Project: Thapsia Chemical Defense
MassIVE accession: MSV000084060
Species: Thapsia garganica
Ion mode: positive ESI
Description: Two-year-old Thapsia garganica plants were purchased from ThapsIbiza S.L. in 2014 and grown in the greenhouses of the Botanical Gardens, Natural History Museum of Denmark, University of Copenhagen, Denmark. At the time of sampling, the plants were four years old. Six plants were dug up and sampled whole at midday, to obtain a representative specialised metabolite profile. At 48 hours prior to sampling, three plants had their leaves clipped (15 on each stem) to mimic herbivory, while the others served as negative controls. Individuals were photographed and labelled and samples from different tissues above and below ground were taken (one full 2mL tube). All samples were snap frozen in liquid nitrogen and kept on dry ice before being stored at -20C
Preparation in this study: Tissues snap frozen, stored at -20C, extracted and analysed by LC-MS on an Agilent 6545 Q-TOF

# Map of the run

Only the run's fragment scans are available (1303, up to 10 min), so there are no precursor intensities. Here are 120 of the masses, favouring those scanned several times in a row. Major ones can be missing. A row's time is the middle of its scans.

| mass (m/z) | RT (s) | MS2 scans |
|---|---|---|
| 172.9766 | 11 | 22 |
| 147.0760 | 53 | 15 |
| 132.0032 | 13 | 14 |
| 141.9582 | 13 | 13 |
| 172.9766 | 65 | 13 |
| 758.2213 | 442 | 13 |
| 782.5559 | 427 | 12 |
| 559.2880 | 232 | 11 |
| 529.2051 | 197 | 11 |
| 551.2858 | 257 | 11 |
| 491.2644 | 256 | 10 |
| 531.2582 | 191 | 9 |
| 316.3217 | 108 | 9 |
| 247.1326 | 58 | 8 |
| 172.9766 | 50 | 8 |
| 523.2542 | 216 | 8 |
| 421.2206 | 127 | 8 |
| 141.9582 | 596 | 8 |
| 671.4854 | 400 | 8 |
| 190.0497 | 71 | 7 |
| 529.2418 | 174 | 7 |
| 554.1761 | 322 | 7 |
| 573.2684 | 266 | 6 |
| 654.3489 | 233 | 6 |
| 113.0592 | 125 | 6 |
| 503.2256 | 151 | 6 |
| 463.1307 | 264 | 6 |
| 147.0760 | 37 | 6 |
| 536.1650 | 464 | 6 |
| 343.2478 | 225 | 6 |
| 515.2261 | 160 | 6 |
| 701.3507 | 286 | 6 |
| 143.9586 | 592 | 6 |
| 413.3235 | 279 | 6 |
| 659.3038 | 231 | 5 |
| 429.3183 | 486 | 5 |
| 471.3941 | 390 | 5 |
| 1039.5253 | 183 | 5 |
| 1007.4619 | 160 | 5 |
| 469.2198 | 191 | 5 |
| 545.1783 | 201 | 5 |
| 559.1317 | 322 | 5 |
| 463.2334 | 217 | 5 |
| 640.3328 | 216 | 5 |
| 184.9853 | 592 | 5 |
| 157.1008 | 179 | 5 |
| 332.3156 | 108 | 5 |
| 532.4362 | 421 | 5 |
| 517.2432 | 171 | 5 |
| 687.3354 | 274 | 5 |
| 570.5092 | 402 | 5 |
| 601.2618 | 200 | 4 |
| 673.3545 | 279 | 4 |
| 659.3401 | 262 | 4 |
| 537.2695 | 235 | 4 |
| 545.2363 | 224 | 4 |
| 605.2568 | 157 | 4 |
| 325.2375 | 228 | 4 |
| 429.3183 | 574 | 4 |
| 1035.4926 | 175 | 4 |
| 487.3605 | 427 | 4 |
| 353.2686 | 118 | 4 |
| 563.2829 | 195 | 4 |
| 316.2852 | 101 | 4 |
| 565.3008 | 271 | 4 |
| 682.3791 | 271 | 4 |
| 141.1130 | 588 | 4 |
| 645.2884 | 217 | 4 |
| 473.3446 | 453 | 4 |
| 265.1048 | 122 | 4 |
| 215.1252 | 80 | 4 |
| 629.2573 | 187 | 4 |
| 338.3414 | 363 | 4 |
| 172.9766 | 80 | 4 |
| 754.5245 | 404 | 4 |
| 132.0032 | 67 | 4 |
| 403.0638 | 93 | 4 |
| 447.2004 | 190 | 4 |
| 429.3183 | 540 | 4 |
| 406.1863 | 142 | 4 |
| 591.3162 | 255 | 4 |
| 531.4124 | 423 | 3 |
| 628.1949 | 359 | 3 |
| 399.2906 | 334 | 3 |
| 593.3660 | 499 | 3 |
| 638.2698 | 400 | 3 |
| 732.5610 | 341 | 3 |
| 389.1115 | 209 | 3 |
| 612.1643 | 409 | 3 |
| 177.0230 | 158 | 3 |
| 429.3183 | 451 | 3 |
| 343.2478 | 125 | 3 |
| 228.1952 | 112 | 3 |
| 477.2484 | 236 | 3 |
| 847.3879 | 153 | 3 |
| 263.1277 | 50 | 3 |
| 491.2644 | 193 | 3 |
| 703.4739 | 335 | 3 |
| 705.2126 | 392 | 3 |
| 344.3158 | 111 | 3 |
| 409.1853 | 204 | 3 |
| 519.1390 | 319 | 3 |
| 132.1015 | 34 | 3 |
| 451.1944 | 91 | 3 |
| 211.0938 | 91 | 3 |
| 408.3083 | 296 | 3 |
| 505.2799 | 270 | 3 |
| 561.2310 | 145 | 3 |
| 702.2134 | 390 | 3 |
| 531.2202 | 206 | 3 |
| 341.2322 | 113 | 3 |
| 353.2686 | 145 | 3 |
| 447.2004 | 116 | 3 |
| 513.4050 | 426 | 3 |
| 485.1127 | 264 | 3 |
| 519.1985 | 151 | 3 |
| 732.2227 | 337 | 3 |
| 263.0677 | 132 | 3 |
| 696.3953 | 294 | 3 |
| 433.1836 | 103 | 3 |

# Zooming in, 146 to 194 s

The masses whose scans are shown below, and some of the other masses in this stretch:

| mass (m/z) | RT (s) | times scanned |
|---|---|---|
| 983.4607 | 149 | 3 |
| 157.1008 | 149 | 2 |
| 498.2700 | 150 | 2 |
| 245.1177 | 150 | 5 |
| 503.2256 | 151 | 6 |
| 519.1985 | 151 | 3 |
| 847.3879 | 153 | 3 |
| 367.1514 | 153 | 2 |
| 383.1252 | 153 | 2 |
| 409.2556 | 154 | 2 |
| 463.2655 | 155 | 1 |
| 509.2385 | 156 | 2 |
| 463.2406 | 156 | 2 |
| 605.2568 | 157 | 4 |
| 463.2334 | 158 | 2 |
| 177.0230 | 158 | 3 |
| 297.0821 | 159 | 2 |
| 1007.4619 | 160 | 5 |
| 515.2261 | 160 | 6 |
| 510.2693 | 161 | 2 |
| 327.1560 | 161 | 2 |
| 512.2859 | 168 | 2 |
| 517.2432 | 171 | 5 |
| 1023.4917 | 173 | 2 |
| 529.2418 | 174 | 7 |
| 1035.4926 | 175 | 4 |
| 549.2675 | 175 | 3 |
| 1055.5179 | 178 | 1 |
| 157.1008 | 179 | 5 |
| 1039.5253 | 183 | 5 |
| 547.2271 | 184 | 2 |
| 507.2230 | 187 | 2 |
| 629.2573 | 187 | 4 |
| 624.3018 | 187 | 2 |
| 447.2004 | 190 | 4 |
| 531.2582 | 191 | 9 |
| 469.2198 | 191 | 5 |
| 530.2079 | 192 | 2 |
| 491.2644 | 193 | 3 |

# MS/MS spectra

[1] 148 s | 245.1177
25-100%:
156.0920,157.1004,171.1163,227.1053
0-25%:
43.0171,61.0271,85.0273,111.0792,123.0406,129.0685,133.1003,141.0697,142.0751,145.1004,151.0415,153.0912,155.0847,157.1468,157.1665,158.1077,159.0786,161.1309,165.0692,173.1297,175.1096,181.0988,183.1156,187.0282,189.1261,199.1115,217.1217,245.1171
Composition C15H17O3+; not identified further.
Peak assignments: 43.0171 = C2H3O+ | 85.0273 = C4H5O2+ | 133.1003 = C10H13+ | 155.0847 = C12H11+ (C3H6O3 lost) | 156.0920 = C12H12+• | 157.1004 = C12H13+ (C3H4O3 lost) | 171.1163 = C13H15+ (C2H2O3 lost) | 189.1261 = C13H17O+ (C2O2 lost) | 199.1115 = C14H15O+ (CH2O2 lost) | 217.1217 = C14H17O2+ (CO lost) | 227.1053 = C15H15O2+ (H2O lost) | 245.1171 = C15H17O3+ (precursor)

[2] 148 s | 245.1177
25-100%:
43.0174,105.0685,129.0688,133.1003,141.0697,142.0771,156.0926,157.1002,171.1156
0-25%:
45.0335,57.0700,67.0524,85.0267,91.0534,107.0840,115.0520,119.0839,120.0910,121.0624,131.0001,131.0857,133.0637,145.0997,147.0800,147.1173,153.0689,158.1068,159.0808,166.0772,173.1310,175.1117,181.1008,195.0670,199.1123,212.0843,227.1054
Composition C15H17O3+; not identified further.
Peak assignments: 43.0174 = C2H3O+ | 45.0335 = C2H5O+ | 57.0700 = C4H9+ | 91.0534 = C7H7+ | 105.0685 = C8H9+ | 129.0688 = C10H9+ | 131.0857 = C10H11+ | 133.1003 = C10H13+ | 141.0697 = C11H9+ | 142.0771 = C11H10+• | 145.0997 = C11H13+ | 147.0800 = C10H11O+ (C5H6O2 lost) | 147.1173 = C11H15+ (C4H2O3 lost) | 153.0689 = C12H9+ (C3H8O3 lost) | 156.0926 = C12H12+• | 157.1002 = C12H13+ (C3H4O3 lost) | 159.0808 = C11H11O+ (C4H6O2 lost) | 166.0772 = C13H10+• | 171.1156 = C13H15+ (C2H2O3 lost) | 173.1310 = C13H17+ (C2O3 lost) | 175.1117 = C12H15O+ (C3H2O2 lost) | 181.1008 = C14H13+ (CH2O2 + H2O lost) | 199.1123 = C14H15O+ (CH2O2 lost) | 227.1054 = C15H15O2+ (H2O lost)

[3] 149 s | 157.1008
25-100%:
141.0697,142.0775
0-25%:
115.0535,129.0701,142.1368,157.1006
Composition C12H13+; not identified further.
Peak assignments: 115.0535 = C9H7+ (C3H6 lost) | 129.0701 = C10H9+ (C2H4 lost) | 141.0697 = C11H9+ (CH4 lost) | 142.0775 = C11H10+• | 157.1006 = C12H13+ (precursor)

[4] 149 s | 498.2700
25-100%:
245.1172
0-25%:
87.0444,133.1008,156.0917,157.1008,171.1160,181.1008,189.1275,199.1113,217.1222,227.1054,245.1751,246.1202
C25H40NO9+; most likely C25H36O9 as [M+NH4]+. No structure assigned.
Peak assignments: 133.1008 = C10H13+ | 157.1008 = C12H13+ | 171.1160 = C13H15+ | 217.1222 = C14H17O2+ | 227.1054 = C15H15O2+ | 245.1172 = C15H17O3+ | 245.1751 = C13H25O4+

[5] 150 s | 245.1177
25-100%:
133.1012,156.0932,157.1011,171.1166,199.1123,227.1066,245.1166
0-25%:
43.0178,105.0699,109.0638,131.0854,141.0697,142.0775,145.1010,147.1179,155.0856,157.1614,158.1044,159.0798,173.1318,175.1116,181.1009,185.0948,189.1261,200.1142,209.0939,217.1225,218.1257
Composition C15H17O3+; not identified further.
Peak assignments: 43.0178 = C2H3O+ | 105.0699 = C8H9+ | 131.0854 = C10H11+ | 133.1012 = C10H13+ | 142.0775 = C11H10+• | 145.1010 = C11H13+ | 155.0856 = C12H11+ (C3H6O3 lost) | 156.0932 = C12H12+• | 157.1011 = C12H13+ (C3H4O3 lost) | 171.1166 = C13H15+ (C2H2O3 lost) | 175.1116 = C12H15O+ (C3H2O2 lost) | 181.1009 = C14H13+ (CH2O2 + H2O lost) | 189.1261 = C13H17O+ (C2O2 lost) | 199.1123 = C14H15O+ (CH2O2 lost) | 217.1225 = C14H17O2+ (CO lost) | 227.1066 = C15H15O2+ (H2O lost) | 245.1166 = C15H17O3+ (precursor)

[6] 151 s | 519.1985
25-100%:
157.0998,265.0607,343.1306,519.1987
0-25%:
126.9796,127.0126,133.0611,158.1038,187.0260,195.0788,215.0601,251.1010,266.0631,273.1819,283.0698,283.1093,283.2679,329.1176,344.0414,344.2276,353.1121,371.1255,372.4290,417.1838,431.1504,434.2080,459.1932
Elutes with scan 4, and together they fit one molecule, C25H36O9, as [M+NH4]+ there and [M+K]+ here. The ion is then C25H36KO9+.
Peak assignments: 126.9796 = C3H4KO3+ | 157.0998 = C12H13+ | 265.0607 = C15H14KO2+ | 343.1306 = C18H24KO4+ | 353.1121 = C19H22KO4+ | 371.1255 = C19H24KO5+ | 519.1987 = C25H36KO9+ (precursor)

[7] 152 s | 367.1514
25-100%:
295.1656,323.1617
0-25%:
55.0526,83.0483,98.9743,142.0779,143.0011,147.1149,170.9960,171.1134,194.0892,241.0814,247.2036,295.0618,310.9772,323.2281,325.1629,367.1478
Best ion formula, uncertain: C20H24NaO5+.
Possible structures for C20H24O5 [M+Na]+ (probability): CC(C)c1cc2c(c(=O)oc1=O)C13CCCC(C)(C)C1CC2OC3=O: 39% | other: 61%
Peak assignments: 83.0483 = C5H7O+ | 295.1656 = C18H24NaO2+ (C2O3 lost) | 323.1617 = C19H24NaO3+ (CO2 lost) | 367.1478 = C20H24NaO5+ (precursor)

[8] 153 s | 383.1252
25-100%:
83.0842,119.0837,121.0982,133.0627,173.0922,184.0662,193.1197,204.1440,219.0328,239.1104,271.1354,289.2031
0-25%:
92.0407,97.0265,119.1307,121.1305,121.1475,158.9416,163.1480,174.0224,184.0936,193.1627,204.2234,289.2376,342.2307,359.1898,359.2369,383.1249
Small ions: 163.1480 C12H19+, 83.0842 C6H11+.

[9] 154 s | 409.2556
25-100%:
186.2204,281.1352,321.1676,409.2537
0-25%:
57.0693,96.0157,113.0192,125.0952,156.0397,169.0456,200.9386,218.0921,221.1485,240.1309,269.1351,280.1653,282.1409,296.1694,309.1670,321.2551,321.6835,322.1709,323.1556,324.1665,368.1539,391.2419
Small ions: 57.0693 C4H9+.

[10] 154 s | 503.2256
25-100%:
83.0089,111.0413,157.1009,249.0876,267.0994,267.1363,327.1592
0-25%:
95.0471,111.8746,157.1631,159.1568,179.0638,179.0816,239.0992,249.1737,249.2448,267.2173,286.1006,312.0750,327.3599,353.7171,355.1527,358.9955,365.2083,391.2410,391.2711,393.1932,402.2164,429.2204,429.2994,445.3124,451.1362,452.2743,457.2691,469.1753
Comes out with scan 4, and together they fit one molecule, C25H36O9, as [M+NH4]+ there and [M+Na]+ here. So this ion is probably C25H36NaO9+.
Peak assignments: 95.0471 = C4H8NaO+ | 111.0413 = C4H8NaO2+ | 157.1009 = C12H13+ | 249.0876 = C15H14NaO2+ | 327.1592 = C20H23O4+ | 355.1527 = C19H24NaO5+ | 429.2204 = C23H34NaO6+ (C2H2O3 lost)

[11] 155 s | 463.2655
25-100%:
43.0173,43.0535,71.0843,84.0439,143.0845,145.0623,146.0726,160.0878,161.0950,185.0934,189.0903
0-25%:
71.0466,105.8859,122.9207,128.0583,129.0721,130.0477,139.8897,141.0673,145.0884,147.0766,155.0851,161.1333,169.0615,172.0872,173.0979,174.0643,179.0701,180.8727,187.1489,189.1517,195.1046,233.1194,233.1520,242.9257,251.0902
Small ions: 155.0851 C12H11+, 84.0439 C4H6NO+, 71.0843 C5H11+, 43.0535 C3H7+, 43.0173 C2H3O+.

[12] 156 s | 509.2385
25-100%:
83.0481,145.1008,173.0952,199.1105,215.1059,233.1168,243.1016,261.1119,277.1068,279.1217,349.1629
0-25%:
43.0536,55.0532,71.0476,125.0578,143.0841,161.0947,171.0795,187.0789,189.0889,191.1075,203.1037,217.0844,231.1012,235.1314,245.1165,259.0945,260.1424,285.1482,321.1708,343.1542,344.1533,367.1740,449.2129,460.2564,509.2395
[M+H]+ of C26H36O10; best candidate, uncertain: Nortrilobolide, CC=C(C)C(=O)OC1CC2C(=C1C)C1OC(=O)C(C)(O)C1(O)C(OC(=O)CCC)CC2(C)OC(C)=O.
Possible structures for C26H36O10 [M+H]+ (probability): Nortrilobolide, CC=C(C)C(=O)OC1CC2C(=C1C)C1OC(=O)C(C)(O)C1(O)C(OC(=O)CCC)CC2(C)OC(C)=O: 53% | other: 47%
Peak assignments: 43.0536 = C3H7+ | 55.0532 = C4H7+ | 83.0481 = C5H7O+ | 143.0841 = C11H11+ | 145.1008 = C11H13+ | 161.0947 = C11H13O+ | 171.0795 = C12H11O+ | 173.0952 = C12H13O+ | 191.1075 = C12H15O2+ | 199.1105 = C14H15O+ | 215.1059 = C14H15O2+ | 217.0844 = C13H13O3+ | 231.1012 = C14H15O3+ | 233.1168 = C14H17O3+ | 235.1314 = C14H19O3+ | 243.1016 = C15H15O3+ | 245.1165 = C15H17O3+ | 259.0945 = C15H15O4+ | 261.1119 = C15H17O4+ | 277.1068 = C15H17O5+ | 279.1217 = C15H19O5+ | 285.1482 = C18H21O3+ | 321.1708 = C18H25O5+ | 343.1542 = C20H23O5+ | 349.1629 = C19H25O6+ | 367.1740 = C19H27O7+ | 449.2129 = C24H33O8+ (C2H4O2 lost) | 509.2395 = C26H37O10+ (precursor)

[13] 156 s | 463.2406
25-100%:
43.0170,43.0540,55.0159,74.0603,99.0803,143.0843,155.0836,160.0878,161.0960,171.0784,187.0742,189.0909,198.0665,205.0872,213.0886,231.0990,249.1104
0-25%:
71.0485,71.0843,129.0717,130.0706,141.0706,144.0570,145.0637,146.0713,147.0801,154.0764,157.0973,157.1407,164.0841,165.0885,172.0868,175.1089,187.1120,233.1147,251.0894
Small ions: 141.0706 C11H9+, 74.0603 C3H8NO+, 71.0843 C5H11+, 43.0540 C3H7+, 43.0170 C2H3O+.

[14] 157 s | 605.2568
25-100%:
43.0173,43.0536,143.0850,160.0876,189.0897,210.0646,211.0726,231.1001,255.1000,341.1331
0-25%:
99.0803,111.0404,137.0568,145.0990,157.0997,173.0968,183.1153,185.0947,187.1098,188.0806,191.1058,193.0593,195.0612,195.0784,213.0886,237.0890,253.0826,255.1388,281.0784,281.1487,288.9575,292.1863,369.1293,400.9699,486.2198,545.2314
Best ion formula, uncertain: C31H41O12+. A better scan would help confirm this.
Peak assignments: 43.0173 = C2H3O+ | 43.0536 = C3H7+ | 99.0803 = C6H11O+ | 143.0850 = C11H11+ | 157.0997 = C12H13+ | 160.0876 = C11H12O+• | 173.0968 = C12H13O+ | 183.1153 = C14H15+ | 185.0947 = C13H13O+ | 187.1098 = C13H15O+ | 189.0897 = C12H13O2+ | 191.1058 = C12H15O2+ | 231.1001 = C14H15O3+ | 237.0890 = C16H13O2+ | 255.1000 = C16H15O3+ | 255.1388 = C17H19O2+ | 281.0784 = C17H13O4+ | 486.2198 = C27H34O8+•

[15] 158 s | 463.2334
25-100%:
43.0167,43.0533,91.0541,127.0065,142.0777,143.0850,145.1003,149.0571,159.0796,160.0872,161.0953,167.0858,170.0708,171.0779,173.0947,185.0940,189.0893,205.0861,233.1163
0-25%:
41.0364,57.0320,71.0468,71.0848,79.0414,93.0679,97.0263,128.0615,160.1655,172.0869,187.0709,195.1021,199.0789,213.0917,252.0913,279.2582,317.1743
Best ion formula, uncertain: C25H35O8+. A better scan would help confirm this.
Peak assignments: 43.0167 = C2H3O+ | 43.0533 = C3H7+ | 71.0848 = C5H11+ | 91.0541 = C7H7+ | 128.0615 = C10H8+• | 142.0777 = C11H10+• | 143.0850 = C11H11+ | 145.1003 = C11H13+ | 159.0796 = C11H11O+ | 160.0872 = C11H12O+• | 161.0953 = C11H13O+ | 167.0858 = C13H11+ | 172.0869 = C12H12O+• | 173.0947 = C12H13O+ | 189.0893 = C12H13O2+ | 195.1021 = C11H15O3+ | 205.0861 = C12H13O3+ | 213.0917 = C14H13O2+ | 233.1163 = C14H17O3+ | 317.1743 = C19H25O4+

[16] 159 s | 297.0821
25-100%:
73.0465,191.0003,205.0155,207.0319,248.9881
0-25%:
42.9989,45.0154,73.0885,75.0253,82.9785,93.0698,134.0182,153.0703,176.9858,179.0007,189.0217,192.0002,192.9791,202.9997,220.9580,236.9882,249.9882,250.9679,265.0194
Likely siloxane background ion.

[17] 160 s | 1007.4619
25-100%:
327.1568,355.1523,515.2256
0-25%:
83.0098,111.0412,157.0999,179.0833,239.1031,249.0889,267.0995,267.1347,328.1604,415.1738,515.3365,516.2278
Best ion formula, uncertain: C52H72NaO18+.
Peak assignments: 83.0098 = C2H4NaO2+ | 111.0412 = C4H8NaO2+ | 239.1031 = C14H16NaO2+ | 267.1347 = C16H20NaO2+

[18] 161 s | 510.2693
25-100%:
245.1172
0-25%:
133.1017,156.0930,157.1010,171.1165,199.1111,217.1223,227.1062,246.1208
C26H40NO9+; most likely C26H36O9 as [M+NH4]+. No structure assigned.
Peak assignments: 133.1017 = C10H13+ | 157.1010 = C12H13+ | 171.1165 = C13H15+ | 217.1223 = C14H17O2+ | 227.1062 = C15H15O2+ | 245.1172 = C15H17O3+

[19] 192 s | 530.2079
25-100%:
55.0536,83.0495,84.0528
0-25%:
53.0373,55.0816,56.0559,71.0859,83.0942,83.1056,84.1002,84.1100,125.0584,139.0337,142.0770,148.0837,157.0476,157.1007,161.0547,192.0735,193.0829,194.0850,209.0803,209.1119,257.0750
[M+Na]+ of C26H34O10; best candidate, uncertain: Neohelmanthicin A, CC=C(C)C(=O)OC(c1cc(OC)c2c(c1)OCO2)C(C)OC(=O)C(C)(O)C(C)OC(=O)C(C)=CC. What was isolated is the M+1 isotope of that ion.

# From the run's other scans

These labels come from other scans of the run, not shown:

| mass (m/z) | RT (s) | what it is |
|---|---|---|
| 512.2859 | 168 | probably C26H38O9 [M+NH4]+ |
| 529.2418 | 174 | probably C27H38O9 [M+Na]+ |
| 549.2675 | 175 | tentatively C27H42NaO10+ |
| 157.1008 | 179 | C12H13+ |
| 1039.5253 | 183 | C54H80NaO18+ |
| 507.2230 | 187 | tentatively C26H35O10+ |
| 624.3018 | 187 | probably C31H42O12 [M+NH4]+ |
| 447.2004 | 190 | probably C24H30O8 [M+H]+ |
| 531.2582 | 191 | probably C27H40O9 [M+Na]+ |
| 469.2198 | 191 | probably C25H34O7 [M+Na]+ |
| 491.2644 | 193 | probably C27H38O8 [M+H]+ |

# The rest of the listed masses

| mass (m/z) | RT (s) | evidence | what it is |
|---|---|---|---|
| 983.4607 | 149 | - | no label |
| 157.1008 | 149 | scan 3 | C12H13+ |
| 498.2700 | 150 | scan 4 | probably C25H36O9 [M+NH4]+ |
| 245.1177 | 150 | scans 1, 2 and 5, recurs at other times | C15H17O3+ (perhaps background, or a peak's tail) |
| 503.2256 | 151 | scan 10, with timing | probably [M+Na]+ of the molecule that gives 498.2700 (C25H36O9) |
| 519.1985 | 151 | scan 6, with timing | probably [M+K]+ of the molecule that gives 498.2700 (C25H36O9) |
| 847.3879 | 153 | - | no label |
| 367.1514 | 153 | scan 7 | tentatively C20H24NaO5+ |
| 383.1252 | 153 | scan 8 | no label |
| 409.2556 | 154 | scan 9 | no label |
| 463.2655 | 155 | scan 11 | no label |
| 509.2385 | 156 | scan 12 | tentatively Nortrilobolide, C26H36O10 [M+H]+ |
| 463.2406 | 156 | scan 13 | no label |
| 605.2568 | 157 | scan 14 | tentatively C31H41O12+ |
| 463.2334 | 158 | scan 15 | tentatively C25H35O8+ |
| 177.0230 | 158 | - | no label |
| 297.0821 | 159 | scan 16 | probably a siloxane background ion |
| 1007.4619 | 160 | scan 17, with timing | probably [2M+Na]+ of the molecule that gives 510.2693 (C26H36O9) |
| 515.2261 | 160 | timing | probably [M+Na]+ of the molecule that gives 510.2693 (C26H36O9) |
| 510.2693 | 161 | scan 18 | probably C26H36O9 [M+NH4]+ |
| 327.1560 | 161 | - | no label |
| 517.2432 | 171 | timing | probably [M+Na]+ of the molecule that gives 512.2859 (C26H38O9) |
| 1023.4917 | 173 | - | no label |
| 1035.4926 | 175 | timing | probably [2M+Na]+ of the molecule that gives 529.2418 (C27H38O9) |
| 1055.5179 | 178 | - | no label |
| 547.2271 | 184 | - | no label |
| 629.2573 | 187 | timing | probably [M+Na]+ of the molecule that gives 624.3018 (C31H42O12) |
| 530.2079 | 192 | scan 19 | perhaps an isotope peak of C26H34NaO10+ |

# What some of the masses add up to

- At 150 s, 3 masses probably come from one molecule, C25H36O9: 498.2700 [M+NH4]+, 503.2256 [M+Na]+ and 519.1985 [M+K]+.
- At 161 s, 3 masses probably come from one molecule, C26H36O9: 510.2693 [M+NH4]+, 515.2261 [M+Na]+ and 1007.4619 [2M+Na]+.
- At 168 s, 2 masses probably come from one molecule, C26H38O9: 512.2859 [M+NH4]+ and 517.2432 [M+Na]+.
- At 174 s, 2 masses probably come from one molecule, C27H38O9: 529.2418 [M+Na]+ and 1035.4926 [2M+Na]+.
- At 187 s, 2 masses probably come from one molecule, C31H42O12: 624.3018 [M+NH4]+ and 629.2573 [M+Na]+.